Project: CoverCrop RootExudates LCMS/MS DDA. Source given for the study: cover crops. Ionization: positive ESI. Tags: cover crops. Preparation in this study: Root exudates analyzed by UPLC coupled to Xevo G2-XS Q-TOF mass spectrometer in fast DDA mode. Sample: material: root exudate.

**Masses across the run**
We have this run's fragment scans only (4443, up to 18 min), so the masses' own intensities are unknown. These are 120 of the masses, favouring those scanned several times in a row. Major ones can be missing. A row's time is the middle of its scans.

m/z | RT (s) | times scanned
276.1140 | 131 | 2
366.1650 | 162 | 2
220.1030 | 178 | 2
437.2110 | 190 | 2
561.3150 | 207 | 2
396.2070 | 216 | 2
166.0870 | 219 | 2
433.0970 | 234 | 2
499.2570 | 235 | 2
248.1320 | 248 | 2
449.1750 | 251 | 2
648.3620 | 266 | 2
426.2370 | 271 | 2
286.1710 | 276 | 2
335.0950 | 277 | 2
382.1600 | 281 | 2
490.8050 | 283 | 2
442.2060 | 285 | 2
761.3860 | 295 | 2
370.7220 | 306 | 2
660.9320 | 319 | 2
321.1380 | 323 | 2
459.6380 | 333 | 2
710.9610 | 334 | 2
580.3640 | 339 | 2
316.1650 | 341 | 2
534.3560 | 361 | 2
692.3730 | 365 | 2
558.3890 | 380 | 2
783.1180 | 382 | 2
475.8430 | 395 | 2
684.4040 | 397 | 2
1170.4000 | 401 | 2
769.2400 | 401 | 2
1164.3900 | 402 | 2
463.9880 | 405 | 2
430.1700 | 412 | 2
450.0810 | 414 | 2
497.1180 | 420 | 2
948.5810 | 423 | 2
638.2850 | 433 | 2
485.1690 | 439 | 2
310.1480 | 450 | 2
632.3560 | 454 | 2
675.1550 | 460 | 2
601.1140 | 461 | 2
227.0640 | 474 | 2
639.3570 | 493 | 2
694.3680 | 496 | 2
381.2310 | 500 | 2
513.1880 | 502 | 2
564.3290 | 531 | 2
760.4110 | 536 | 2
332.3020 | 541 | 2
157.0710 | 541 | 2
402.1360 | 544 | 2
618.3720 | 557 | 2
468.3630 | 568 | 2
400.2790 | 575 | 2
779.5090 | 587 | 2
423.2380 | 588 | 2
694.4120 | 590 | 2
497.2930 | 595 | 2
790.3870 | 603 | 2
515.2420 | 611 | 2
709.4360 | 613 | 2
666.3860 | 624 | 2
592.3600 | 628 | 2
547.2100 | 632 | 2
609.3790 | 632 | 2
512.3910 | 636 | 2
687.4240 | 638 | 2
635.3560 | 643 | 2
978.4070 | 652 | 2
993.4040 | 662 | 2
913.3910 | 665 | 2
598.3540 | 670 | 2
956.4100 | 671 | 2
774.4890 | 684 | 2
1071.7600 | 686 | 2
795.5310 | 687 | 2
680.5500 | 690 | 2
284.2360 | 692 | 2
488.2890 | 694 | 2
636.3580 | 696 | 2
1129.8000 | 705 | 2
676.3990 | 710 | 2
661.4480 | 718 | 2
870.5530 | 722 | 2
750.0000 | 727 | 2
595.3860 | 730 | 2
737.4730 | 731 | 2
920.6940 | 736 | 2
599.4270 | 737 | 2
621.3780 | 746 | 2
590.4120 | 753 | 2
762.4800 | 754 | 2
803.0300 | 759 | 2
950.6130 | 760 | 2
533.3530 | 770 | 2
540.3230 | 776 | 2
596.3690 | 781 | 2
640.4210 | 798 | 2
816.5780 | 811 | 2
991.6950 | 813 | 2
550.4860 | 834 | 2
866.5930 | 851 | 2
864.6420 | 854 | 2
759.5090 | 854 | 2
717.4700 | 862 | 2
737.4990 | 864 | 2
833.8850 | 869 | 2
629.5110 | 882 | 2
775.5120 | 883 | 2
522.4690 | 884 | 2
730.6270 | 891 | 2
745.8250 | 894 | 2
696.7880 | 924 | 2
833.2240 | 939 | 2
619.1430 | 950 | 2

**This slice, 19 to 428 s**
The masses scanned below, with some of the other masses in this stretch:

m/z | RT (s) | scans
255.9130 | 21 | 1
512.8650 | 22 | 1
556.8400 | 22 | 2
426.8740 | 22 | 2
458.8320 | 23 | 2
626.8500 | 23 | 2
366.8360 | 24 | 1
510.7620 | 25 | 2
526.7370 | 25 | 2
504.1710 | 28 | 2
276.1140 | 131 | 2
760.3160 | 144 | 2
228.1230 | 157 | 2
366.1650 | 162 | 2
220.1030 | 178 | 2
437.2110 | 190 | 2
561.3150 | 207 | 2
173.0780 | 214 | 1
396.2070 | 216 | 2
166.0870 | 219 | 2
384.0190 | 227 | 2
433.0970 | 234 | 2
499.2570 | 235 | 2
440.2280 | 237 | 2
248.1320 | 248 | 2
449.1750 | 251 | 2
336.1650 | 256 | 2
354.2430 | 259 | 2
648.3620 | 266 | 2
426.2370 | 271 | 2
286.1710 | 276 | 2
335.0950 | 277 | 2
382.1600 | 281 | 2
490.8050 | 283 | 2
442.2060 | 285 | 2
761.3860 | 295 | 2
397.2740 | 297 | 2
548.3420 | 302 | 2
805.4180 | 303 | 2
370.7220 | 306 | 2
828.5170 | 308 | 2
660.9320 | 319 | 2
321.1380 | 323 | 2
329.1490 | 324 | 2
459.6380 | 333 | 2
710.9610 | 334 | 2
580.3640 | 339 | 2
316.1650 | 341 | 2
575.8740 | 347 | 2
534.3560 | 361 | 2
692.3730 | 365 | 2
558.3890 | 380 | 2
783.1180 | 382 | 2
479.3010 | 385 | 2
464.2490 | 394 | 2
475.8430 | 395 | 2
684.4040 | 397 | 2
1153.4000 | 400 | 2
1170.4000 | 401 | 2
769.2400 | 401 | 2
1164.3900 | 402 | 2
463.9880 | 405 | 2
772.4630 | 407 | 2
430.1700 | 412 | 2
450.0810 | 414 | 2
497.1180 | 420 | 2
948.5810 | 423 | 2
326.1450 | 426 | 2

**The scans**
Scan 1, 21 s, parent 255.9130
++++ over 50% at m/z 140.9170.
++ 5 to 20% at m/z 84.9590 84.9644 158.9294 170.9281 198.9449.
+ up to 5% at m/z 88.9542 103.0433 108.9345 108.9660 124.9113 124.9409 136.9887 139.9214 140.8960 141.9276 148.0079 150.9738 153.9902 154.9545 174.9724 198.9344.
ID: Reads as inorganic or metal-containing ion.

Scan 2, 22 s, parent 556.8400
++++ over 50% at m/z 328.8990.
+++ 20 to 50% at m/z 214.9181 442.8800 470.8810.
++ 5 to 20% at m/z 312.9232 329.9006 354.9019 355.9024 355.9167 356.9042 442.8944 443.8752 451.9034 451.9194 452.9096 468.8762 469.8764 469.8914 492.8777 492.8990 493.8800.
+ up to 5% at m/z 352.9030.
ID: Reads as inorganic or metal-containing ion.

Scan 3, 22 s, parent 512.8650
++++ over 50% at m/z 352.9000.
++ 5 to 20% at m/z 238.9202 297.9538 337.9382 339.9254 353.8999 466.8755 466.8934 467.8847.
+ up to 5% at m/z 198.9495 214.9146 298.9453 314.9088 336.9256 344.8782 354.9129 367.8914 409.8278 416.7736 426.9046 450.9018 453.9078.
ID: Reads as inorganic or metal-containing ion.

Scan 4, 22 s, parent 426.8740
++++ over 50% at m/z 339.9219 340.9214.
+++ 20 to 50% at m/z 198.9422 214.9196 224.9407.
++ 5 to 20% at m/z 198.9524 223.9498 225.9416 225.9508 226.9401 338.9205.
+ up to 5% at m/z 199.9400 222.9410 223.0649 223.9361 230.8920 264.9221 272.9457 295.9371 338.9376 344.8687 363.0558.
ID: Reads as inorganic or metal-containing ion.

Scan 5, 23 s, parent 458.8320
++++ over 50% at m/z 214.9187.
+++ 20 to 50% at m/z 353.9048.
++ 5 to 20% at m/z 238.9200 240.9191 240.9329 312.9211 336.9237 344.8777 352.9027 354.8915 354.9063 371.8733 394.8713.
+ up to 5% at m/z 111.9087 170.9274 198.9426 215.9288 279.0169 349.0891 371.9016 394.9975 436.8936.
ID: Reads as inorganic or metal-containing ion.

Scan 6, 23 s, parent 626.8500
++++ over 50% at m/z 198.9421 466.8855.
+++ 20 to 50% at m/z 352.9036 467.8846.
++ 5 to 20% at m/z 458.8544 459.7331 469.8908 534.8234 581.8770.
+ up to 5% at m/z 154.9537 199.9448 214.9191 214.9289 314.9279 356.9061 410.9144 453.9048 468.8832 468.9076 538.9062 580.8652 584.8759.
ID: Reads as inorganic or metal-containing ion. A better scan would help confirm this.

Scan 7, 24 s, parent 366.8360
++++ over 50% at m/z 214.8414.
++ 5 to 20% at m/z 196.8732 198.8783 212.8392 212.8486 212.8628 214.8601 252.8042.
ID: Reads as inorganic or metal-containing ion.

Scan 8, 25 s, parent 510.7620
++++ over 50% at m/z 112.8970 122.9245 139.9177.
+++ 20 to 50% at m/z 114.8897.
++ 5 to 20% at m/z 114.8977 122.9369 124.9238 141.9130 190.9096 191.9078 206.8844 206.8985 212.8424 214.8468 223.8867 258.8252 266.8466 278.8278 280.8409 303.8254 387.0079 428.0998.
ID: Reads as inorganic or metal-containing ion.

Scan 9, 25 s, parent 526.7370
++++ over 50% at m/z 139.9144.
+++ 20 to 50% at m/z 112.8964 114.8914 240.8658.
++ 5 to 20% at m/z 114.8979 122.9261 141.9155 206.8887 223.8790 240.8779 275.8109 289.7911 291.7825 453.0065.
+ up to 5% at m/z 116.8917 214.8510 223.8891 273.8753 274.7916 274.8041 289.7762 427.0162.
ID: Reads as inorganic or metal-containing ion.

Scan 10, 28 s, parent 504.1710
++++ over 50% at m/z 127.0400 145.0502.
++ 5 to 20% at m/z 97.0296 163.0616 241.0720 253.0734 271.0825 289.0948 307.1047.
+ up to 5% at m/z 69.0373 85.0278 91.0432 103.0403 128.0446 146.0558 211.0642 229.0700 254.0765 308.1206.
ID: Fragments: 163.0616 C6H11O5+, 145.0502 C6H9O4+, 127.0400 C6H7O3+, 97.0296 C5H5O2+. Ion formula probably C21H30NO13+.

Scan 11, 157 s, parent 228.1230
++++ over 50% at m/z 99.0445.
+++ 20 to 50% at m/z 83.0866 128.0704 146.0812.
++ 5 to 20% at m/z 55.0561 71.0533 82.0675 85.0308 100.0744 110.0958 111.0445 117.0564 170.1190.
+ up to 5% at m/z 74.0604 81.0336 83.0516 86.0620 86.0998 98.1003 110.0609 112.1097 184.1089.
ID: Ion formula C11H18NO4+; adduct and structure open.

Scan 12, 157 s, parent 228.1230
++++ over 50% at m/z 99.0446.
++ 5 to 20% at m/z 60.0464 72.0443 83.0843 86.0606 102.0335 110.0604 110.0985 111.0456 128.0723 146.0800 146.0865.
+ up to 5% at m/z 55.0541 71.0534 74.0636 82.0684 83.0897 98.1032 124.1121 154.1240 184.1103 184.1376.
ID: Assigned ions: 99.0446 C5H7O2+, 83.0843 C6H11+. Ion formula C11H18NO4+; adduct and structure open.

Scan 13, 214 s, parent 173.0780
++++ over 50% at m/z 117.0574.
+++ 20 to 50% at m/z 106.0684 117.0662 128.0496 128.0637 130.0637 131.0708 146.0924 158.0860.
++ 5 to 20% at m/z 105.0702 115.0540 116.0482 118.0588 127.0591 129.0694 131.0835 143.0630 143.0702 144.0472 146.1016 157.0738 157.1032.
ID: Ion formula probably C6H14NaO4+. The call may need more than this one scan. Much of the strong signal is not assigned to this ion.

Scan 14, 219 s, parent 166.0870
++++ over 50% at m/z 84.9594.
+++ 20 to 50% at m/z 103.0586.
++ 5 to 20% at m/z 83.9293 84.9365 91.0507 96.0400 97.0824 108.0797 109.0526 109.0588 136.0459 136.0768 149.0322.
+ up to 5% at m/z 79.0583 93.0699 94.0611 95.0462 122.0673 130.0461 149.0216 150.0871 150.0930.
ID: Ion formula probably C9H12NO2+. Much of the strong signal is not assigned to this ion.

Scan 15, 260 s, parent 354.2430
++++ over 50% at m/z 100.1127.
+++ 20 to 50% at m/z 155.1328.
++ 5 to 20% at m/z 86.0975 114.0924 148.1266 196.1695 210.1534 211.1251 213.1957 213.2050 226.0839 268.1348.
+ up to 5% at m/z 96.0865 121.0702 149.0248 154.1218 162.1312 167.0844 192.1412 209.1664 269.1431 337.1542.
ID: Ion formula probably C23H32NO2+.
Candidates for C23H31NO2 [M+H]+, with the chance of each:
  Proadifen, CCCC(C(=O)OCCN(CC)CC)(c1ccccc1)c1ccccc1, p=24%
  CCN(CC)CCOC(=O)C1(c2cccc3ccccc23)CCCCC1, p=3%
  something else, p=73%

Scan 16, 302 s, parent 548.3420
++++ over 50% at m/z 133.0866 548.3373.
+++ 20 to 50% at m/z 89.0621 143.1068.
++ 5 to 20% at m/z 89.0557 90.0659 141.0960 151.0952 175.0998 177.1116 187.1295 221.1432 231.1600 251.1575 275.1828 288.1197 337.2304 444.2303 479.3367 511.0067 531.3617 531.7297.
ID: Ion formula probably C27H50NO10+.

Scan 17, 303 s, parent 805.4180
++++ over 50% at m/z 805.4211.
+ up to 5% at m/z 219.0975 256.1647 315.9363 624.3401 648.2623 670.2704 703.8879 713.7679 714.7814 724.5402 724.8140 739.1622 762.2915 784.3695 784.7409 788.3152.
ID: Ion formula probably C34H70KO18+. This ion alone may not settle the call.

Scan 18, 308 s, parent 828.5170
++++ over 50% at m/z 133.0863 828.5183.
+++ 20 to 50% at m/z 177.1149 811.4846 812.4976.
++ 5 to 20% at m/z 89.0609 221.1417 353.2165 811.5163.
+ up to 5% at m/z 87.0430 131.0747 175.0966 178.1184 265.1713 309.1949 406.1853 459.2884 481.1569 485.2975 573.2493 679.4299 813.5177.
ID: Ion formula probably C36H78NO19+. A better scan would help confirm this.

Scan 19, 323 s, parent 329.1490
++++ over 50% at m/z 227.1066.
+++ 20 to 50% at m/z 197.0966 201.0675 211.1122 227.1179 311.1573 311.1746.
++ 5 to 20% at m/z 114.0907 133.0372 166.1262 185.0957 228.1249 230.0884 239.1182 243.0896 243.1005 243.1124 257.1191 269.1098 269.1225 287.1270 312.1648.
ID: Peaks explained: 227.1066 C15H15O2+, 211.1122 C15H15O+, 197.0966 C14H13O+. Ion formula probably C18H21N2O4+.

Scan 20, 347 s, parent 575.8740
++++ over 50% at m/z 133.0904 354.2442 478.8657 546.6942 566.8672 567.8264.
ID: Reads as inorganic or metal-containing ion.

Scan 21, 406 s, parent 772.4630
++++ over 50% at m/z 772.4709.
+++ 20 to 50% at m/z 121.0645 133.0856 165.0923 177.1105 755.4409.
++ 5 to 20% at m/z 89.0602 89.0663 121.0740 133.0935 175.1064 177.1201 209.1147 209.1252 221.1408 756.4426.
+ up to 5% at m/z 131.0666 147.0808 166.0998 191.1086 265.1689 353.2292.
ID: Losses from the precursor: NH3 to 755.4409. Ion formula C36H70NO16+; adduct and structure open. A better scan would help confirm this.

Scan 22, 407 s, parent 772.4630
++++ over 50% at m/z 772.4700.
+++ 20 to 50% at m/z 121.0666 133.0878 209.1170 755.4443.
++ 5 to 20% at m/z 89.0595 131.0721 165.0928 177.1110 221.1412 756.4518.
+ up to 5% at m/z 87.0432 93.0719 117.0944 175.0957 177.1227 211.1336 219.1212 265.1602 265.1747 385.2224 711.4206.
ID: Ion formula C36H70NO16+; adduct and structure open.

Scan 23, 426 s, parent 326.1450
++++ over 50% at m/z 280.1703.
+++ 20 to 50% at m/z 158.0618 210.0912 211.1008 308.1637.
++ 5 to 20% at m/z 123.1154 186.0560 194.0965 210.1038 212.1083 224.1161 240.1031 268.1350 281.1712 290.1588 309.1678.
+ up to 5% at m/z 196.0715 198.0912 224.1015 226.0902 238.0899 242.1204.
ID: Probably not a sample metabolite as such: calcium adduct ion, CaC16H25NO2Na+.

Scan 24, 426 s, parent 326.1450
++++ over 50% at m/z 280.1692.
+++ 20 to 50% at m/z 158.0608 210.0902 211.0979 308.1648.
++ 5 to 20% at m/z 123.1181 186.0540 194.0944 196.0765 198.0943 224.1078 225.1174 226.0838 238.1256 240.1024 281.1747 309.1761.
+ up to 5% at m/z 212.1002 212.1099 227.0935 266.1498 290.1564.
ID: Probably not a sample metabolite as such: calcium adduct ion, CaC16H25NO2Na+.

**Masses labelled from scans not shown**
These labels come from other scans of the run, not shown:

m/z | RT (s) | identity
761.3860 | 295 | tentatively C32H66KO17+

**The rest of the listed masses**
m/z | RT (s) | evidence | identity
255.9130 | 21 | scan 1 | probably an inorganic or metal-containing ion
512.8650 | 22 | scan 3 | probably an inorganic or metal-containing ion
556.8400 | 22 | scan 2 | probably an inorganic or metal-containing ion
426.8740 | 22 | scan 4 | probably an inorganic or metal-containing ion
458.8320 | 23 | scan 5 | probably an inorganic or metal-containing ion
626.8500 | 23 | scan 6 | probably an inorganic or metal-containing ion
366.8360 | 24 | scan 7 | probably an inorganic or metal-containing ion
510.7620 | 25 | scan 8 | probably an inorganic or metal-containing ion
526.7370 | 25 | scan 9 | probably an inorganic or metal-containing ion
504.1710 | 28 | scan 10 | tentatively C21H30NO13+
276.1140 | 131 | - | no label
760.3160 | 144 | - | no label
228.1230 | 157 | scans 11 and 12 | C11H18NO4+
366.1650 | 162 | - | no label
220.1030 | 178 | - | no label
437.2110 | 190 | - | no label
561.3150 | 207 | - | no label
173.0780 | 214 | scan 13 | tentatively C6H14NaO4+ (the spectrum may be mixed)
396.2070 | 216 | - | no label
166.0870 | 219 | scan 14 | tentatively C9H12NO2+ (the spectrum may be mixed)
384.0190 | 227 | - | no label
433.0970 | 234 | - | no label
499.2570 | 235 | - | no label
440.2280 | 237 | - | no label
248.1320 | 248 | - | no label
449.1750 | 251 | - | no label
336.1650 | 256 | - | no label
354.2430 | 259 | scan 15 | tentatively C23H32NO2+
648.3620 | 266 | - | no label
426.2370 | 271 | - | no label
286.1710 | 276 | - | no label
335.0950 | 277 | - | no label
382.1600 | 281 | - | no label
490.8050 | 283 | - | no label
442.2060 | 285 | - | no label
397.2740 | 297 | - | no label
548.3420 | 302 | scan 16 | tentatively C27H50NO10+
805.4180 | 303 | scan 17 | tentatively C34H70KO18+
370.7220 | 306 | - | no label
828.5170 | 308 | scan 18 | tentatively C36H78NO19+
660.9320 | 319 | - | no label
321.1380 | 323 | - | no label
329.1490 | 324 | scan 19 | tentatively C18H21N2O4+
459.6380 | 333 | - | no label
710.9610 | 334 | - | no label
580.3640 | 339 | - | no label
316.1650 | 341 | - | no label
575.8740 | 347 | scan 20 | probably an inorganic or metal-containing ion
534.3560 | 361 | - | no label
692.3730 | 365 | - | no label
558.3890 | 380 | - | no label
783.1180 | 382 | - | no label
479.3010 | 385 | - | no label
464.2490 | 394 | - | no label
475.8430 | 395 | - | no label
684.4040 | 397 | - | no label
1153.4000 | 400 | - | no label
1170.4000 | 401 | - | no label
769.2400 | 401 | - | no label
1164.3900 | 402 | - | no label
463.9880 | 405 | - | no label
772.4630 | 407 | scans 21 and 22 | probably C36H70NO16+
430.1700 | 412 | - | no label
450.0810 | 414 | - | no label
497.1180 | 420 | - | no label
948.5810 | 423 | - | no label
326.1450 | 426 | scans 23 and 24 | probably a calcium adduct ion
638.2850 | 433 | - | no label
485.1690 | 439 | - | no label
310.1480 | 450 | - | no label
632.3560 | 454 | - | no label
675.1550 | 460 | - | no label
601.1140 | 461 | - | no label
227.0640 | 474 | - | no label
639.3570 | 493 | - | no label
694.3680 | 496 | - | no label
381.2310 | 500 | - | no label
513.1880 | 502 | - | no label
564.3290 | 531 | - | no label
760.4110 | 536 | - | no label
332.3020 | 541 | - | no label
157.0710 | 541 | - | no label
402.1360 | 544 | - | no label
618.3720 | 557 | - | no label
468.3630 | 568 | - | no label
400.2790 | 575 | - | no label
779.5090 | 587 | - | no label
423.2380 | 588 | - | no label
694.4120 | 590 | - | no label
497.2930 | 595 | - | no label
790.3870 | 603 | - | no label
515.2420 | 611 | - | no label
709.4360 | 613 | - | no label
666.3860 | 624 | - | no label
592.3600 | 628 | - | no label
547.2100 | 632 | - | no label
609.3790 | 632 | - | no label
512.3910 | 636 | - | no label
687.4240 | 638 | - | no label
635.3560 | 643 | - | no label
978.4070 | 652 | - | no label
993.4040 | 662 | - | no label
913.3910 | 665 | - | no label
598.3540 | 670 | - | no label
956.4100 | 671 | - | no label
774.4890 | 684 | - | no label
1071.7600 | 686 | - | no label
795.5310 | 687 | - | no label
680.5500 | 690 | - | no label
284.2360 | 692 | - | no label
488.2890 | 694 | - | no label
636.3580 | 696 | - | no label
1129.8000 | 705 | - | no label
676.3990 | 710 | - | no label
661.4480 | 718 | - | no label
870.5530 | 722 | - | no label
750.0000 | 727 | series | likely an ethoxylated polymer, in a series 44.026 Da apart in neutral mass
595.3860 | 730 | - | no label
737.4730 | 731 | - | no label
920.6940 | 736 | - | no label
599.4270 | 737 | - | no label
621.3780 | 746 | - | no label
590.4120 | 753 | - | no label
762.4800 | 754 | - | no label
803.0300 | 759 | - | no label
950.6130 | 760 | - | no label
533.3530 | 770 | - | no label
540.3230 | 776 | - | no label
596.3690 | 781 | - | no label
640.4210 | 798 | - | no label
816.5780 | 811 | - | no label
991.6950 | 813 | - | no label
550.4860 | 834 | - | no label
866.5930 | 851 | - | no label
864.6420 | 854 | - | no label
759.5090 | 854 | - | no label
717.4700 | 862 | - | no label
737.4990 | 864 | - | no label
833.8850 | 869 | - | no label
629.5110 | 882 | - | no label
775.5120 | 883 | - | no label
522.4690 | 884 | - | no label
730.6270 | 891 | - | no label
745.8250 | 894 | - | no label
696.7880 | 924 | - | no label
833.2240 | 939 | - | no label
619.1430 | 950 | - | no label